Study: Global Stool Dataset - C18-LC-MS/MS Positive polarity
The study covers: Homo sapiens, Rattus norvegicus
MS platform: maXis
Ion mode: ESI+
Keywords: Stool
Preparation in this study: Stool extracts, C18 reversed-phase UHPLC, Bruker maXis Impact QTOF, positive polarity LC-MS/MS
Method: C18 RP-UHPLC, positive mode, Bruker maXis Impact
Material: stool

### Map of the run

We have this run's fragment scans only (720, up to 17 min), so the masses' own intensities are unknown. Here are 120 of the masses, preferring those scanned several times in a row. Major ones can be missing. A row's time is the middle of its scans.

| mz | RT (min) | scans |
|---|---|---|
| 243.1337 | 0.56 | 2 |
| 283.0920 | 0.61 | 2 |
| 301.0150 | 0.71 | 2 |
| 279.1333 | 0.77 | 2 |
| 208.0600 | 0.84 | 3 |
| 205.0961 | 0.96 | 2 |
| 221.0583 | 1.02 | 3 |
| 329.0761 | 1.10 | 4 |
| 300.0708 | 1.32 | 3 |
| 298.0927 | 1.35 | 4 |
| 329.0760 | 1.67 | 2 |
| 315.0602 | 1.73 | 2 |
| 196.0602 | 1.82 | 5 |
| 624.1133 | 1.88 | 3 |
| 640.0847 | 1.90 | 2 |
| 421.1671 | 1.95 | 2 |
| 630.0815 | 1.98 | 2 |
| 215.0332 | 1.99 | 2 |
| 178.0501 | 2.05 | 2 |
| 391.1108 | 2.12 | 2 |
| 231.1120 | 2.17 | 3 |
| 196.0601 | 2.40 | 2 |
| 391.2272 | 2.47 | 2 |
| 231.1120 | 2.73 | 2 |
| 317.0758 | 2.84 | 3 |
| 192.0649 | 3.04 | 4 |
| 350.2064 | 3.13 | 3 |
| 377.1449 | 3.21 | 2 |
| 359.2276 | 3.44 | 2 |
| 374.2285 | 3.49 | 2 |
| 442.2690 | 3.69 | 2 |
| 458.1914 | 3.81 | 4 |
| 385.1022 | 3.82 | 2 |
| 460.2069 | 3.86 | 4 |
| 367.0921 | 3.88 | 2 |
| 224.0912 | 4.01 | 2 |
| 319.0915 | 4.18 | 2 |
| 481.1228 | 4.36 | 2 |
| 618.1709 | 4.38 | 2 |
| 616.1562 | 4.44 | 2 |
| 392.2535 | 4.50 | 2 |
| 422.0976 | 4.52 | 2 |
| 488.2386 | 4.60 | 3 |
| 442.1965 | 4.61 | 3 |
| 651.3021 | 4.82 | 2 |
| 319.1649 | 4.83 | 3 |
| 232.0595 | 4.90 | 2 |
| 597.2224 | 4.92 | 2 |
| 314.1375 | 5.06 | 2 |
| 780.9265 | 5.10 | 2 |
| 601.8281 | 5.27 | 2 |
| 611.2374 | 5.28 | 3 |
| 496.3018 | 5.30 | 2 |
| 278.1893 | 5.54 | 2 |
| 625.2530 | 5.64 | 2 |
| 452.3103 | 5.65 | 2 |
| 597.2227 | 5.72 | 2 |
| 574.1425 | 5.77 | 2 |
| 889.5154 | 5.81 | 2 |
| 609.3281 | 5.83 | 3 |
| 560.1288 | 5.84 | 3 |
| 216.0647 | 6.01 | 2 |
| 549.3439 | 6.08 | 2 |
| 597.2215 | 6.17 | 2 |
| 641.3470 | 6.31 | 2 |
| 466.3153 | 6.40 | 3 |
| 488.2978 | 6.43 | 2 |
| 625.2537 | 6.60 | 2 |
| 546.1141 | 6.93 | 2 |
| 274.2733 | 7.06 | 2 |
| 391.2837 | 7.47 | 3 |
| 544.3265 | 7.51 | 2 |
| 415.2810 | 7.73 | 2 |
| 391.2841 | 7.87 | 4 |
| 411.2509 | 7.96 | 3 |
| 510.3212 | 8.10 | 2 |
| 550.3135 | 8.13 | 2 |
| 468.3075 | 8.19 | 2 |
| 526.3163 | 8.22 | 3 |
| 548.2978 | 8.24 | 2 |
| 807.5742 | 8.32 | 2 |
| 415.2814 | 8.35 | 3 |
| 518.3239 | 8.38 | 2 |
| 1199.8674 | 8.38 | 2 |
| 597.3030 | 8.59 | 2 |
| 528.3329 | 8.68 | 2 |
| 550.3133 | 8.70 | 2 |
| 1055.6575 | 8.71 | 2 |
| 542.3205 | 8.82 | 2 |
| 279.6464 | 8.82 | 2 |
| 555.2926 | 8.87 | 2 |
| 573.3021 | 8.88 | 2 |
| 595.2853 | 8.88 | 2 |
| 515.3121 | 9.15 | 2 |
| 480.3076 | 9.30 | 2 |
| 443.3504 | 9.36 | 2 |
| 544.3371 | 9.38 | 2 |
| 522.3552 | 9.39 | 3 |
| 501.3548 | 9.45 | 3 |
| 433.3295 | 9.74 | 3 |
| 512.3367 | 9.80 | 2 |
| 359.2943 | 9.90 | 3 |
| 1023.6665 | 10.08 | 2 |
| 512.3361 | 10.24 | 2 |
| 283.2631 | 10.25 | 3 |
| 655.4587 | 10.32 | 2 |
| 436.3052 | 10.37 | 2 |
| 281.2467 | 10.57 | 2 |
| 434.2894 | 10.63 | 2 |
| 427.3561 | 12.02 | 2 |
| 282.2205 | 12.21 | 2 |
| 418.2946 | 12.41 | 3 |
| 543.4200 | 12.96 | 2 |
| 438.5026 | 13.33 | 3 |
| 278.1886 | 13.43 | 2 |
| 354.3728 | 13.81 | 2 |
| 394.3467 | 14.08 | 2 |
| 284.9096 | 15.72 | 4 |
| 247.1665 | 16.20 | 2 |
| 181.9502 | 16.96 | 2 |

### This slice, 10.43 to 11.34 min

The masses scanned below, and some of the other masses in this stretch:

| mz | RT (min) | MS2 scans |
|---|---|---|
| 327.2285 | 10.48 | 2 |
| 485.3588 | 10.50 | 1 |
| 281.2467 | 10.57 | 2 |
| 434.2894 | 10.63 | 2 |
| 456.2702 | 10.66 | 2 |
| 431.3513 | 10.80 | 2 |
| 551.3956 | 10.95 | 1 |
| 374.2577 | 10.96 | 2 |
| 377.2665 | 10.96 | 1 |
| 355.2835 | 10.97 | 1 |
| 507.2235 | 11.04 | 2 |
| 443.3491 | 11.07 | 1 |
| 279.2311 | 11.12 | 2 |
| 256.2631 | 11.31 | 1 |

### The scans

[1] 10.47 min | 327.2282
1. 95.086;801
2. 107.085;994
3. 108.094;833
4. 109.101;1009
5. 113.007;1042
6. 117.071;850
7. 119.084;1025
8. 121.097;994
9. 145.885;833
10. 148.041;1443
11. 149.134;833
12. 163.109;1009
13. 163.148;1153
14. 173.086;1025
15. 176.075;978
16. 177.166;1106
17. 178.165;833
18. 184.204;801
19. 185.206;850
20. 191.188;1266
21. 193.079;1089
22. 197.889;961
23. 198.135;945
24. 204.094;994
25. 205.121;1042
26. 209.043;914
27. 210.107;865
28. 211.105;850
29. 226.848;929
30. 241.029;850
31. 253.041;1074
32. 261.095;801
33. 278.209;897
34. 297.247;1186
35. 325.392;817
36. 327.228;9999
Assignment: Ion formula probably C20H32NaO2+. A better scan would help confirm this.

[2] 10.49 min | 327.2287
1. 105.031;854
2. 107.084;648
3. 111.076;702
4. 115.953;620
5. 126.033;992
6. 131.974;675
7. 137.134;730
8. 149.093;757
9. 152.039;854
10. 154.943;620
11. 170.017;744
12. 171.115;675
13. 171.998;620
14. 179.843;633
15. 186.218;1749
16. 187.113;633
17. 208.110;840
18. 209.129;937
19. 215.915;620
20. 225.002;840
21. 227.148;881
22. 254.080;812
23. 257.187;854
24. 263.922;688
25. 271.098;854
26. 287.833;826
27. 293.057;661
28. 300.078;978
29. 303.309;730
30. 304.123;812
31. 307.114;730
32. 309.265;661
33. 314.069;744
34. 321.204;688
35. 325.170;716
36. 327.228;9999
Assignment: Ion formula probably C20H32NaO2+. A better scan would help confirm this.

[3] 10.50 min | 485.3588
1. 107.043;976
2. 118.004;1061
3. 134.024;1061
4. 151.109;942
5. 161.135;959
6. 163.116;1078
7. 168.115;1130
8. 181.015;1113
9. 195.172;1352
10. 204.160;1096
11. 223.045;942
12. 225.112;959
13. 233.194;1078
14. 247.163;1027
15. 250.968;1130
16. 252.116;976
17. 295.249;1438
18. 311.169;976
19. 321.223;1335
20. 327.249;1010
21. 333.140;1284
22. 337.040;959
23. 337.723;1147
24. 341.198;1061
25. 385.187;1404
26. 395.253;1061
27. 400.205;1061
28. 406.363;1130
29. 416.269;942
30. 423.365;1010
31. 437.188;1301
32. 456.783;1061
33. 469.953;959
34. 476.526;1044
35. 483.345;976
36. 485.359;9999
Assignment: Ion formula probably C31H49O4+. A better scan would help confirm this. Much of the strong signal is not assigned to this ion.

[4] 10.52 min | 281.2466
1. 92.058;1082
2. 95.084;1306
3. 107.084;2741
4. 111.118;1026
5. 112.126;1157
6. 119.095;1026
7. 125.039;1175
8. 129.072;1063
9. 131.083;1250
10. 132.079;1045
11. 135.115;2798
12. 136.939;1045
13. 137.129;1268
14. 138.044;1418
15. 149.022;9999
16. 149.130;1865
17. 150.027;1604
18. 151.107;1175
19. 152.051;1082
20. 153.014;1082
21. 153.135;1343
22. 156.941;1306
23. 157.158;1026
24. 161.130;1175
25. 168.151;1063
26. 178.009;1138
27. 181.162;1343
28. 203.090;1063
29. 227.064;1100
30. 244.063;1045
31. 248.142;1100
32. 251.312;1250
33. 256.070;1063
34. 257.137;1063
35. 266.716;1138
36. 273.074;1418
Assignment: Ion formula probably C18H33O2+. Much of the strong signal is not assigned to this ion.

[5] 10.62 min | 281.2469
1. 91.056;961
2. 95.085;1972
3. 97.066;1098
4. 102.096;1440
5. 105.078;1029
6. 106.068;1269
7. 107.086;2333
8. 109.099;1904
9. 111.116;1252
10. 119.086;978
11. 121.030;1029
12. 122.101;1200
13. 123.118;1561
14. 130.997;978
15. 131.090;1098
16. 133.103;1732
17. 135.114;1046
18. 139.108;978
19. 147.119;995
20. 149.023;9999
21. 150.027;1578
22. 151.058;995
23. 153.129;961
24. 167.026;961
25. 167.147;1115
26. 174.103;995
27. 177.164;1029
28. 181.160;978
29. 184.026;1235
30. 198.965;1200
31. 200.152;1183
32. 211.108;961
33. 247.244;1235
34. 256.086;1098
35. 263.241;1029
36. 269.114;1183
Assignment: Ion formula probably C18H33O2+. Much of the strong signal is not assigned to this ion.

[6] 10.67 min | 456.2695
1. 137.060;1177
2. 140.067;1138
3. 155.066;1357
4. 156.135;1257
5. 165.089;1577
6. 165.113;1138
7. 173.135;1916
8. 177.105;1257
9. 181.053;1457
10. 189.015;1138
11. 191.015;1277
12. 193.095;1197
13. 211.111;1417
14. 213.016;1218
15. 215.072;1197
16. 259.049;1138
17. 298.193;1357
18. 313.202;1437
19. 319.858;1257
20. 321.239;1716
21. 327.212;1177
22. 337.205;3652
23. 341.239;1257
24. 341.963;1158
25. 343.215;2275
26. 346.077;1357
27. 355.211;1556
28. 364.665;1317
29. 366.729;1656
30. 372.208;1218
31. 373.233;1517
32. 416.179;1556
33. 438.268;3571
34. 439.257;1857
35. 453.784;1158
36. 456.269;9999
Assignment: Ion formula probably C25H39NNaO5+. This ion alone may not settle the call.

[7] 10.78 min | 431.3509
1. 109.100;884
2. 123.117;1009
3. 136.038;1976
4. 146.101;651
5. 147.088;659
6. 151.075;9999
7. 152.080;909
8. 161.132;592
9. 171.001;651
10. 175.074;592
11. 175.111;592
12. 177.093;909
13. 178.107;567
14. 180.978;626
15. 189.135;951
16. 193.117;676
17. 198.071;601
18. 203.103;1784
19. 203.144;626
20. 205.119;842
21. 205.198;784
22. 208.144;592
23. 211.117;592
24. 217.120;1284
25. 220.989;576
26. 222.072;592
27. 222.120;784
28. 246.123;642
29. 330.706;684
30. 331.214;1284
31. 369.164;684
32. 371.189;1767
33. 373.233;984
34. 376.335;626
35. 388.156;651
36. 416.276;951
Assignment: Ion formula probably C28H47O3+.
Peak assignments:
109.100: C8H13+
123.117: C9H15+
151.075: C9H11O2+
161.132: C12H17+
175.074: C11H11O2+
175.111: C12H15O+
217.120: C14H17O2+

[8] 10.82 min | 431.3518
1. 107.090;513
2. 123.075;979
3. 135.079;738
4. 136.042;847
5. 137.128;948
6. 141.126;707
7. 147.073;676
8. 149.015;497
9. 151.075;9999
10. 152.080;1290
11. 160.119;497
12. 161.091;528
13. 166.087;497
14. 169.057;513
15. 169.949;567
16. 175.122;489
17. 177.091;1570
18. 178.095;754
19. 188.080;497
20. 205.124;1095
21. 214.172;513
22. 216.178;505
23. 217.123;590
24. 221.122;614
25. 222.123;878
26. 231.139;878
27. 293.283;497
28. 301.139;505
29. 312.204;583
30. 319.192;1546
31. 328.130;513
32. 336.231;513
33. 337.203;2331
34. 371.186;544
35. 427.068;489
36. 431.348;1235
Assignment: Ion formula probably C28H47O3+.
Peak assignments:
135.079: C9H11O+
141.126: C9H17O+
151.075: C9H11O2+
177.091: C11H13O2+
293.283: C20H37O+
431.348: precursor

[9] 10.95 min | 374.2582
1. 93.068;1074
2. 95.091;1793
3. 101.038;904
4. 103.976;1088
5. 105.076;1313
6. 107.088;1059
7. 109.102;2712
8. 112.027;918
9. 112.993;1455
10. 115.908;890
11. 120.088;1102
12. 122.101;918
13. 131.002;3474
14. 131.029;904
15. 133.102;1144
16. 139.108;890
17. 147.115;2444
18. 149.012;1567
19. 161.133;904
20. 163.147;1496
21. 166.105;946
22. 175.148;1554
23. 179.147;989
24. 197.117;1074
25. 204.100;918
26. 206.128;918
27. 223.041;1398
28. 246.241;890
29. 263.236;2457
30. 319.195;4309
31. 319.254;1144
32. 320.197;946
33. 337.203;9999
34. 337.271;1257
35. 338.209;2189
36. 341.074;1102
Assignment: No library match. No confident formula. Low-mass fragments fit 163.147 C12H19+, 161.133 C12H17+, 133.102 C10H13+, 101.038 C8H5+.

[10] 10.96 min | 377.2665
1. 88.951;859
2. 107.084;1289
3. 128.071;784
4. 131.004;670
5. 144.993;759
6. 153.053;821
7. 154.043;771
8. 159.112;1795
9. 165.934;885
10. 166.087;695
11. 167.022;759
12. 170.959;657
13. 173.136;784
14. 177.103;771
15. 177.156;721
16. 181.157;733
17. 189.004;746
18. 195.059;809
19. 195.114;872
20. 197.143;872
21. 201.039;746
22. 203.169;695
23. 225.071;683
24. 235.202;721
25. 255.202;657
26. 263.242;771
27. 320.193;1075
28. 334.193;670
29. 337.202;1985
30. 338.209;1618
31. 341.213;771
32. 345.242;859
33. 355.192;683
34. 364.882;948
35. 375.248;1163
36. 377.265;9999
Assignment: Composition C21H38NaO4+; not identified further. This ion alone may not settle the call.

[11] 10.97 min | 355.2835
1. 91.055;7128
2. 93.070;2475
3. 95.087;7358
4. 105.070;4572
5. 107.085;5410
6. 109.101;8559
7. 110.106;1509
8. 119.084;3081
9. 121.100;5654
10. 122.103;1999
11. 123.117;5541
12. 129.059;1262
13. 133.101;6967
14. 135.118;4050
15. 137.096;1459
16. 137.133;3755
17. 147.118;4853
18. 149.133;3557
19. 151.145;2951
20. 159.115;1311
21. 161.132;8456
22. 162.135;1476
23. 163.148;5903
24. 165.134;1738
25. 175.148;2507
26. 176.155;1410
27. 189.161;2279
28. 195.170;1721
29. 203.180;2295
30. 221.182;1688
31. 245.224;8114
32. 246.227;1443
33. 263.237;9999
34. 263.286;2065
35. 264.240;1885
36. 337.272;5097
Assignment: Likely formula C21H38O4 ([M+H]+, ion C21H39O4+).
Peak assignments:
91.055: C7H7+
93.070: C7H9+
105.070: C8H9+
107.085: C8H11+
109.101: C8H13+
119.084: C9H11+
121.100: C9H13+
123.117: C9H15+
133.101: C10H13+
137.096: C9H13O+
137.133: C10H17+
161.132: C12H17+
163.148: C12H19+
175.148: C13H19+
176.155: C13H20+•
245.224: C18H29+
263.237: C18H31O+
337.272: C21H37O3+

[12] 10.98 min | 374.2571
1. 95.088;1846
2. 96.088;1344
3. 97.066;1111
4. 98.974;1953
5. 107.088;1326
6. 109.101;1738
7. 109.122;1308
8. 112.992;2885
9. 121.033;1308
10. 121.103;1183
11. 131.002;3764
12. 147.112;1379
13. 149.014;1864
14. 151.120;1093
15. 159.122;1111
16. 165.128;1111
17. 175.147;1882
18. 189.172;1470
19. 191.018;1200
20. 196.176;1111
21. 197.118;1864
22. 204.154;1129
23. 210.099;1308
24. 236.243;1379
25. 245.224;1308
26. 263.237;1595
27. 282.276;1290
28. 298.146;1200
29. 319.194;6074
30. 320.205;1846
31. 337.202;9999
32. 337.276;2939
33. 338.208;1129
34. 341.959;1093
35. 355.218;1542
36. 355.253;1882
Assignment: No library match. No confident formula. Low-mass fragments fit 159.122 C6H15N4O+, 147.112 C6H15N2O2+, 109.101 C8H13+.

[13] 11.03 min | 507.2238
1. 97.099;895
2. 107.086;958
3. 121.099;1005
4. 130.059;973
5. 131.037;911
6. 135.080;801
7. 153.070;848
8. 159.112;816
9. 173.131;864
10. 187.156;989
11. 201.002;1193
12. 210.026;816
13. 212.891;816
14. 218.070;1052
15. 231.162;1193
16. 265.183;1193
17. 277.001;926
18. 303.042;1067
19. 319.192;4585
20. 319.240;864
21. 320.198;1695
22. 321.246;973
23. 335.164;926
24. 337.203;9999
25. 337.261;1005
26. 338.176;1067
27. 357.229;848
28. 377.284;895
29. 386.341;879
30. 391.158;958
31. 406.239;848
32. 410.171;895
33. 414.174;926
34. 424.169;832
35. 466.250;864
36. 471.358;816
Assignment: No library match. No confident formula. Low-mass fragments fit 173.131 C13H17+, 107.086 C8H11+.

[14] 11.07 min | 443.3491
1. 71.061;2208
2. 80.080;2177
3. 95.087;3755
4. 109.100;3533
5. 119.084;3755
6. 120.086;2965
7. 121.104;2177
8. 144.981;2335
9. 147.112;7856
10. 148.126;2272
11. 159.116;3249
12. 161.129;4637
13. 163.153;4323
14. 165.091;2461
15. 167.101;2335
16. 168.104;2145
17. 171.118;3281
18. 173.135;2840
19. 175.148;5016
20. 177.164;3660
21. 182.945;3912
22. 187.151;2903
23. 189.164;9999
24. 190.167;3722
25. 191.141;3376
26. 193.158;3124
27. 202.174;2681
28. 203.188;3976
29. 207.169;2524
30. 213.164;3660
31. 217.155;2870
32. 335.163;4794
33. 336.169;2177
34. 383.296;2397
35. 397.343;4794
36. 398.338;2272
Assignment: Ion formula probably C29H47O3+. A better scan would help confirm this. Much of the strong signal is not assigned to this ion.

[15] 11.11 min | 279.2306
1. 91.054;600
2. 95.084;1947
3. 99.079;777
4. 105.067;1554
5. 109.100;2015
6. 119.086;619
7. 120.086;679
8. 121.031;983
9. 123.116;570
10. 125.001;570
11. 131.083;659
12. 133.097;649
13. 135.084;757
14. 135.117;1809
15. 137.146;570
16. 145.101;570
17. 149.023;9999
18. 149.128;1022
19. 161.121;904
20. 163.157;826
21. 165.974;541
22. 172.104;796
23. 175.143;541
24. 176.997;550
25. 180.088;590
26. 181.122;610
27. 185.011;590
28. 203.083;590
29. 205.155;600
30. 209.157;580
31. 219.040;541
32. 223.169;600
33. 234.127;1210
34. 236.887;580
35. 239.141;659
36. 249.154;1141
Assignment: Composition C18H31O2+; not identified further. A better scan would help confirm this. Much of the strong signal is not assigned to this ion.

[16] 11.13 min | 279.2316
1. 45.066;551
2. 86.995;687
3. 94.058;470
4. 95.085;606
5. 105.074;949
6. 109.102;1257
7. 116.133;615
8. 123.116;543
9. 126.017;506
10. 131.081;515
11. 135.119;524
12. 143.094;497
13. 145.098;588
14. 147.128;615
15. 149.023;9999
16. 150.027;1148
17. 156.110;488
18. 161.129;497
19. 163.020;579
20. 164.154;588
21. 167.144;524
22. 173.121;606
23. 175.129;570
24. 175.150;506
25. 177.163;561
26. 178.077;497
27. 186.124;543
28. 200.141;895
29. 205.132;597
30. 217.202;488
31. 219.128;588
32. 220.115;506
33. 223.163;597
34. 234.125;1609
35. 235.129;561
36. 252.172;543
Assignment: Ion formula probably C18H31O2+. Much of the strong signal is not assigned to this ion.

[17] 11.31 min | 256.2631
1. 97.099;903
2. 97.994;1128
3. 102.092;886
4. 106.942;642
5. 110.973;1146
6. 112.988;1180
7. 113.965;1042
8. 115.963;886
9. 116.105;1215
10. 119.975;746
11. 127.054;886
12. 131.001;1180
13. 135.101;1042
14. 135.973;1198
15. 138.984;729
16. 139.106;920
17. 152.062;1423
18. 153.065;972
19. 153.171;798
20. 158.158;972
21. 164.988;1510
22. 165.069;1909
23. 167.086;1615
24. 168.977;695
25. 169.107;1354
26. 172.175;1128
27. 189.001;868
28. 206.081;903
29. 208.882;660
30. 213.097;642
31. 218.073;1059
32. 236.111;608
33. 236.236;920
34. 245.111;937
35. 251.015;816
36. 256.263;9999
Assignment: Likely formula C16H33NO ([M+H]+, ion C16H34NO+). Much of the strong signal is not assigned to this ion.

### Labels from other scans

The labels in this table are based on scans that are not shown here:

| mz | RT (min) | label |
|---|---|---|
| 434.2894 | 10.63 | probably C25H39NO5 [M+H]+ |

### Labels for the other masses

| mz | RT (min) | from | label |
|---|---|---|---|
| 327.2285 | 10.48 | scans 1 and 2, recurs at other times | tentatively C20H32NaO2+ (perhaps background, or a peak's tail) |
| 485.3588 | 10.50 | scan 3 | tentatively C31H49O4+ (the spectrum may be mixed) |
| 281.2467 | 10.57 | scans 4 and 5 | tentatively C18H33O2+ (the spectrum may be mixed) |
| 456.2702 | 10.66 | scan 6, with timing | probably [M+Na]+ of the molecule that gives 434.2894 (C25H39NO5) |
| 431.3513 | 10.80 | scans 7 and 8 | tentatively C28H47O3+ |
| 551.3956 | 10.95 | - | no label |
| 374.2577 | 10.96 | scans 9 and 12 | no label |
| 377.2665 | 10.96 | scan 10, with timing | probably [M+Na]+ of the molecule that gives 355.2835 (C21H38O4) |
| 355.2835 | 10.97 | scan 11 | probably C21H38O4 [M+H]+ |
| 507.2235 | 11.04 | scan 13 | no label |
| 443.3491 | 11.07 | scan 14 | tentatively C29H47O3+ (the spectrum may be mixed) |
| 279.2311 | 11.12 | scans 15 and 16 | probably C18H31O2+ (the spectrum may be mixed) |
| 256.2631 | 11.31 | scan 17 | probably C16H33NO [M+H]+ (the spectrum may be mixed) |

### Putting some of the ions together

- At 10.63 min, 2 masses probably come from one molecule, C25H39NO5: 434.2894 [M+H]+ and 456.2702 [M+Na]+.
- At 10.97 min, 2 masses probably come from one molecule, C21H38O4: 355.2835 [M+H]+ and 377.2665 [M+Na]+.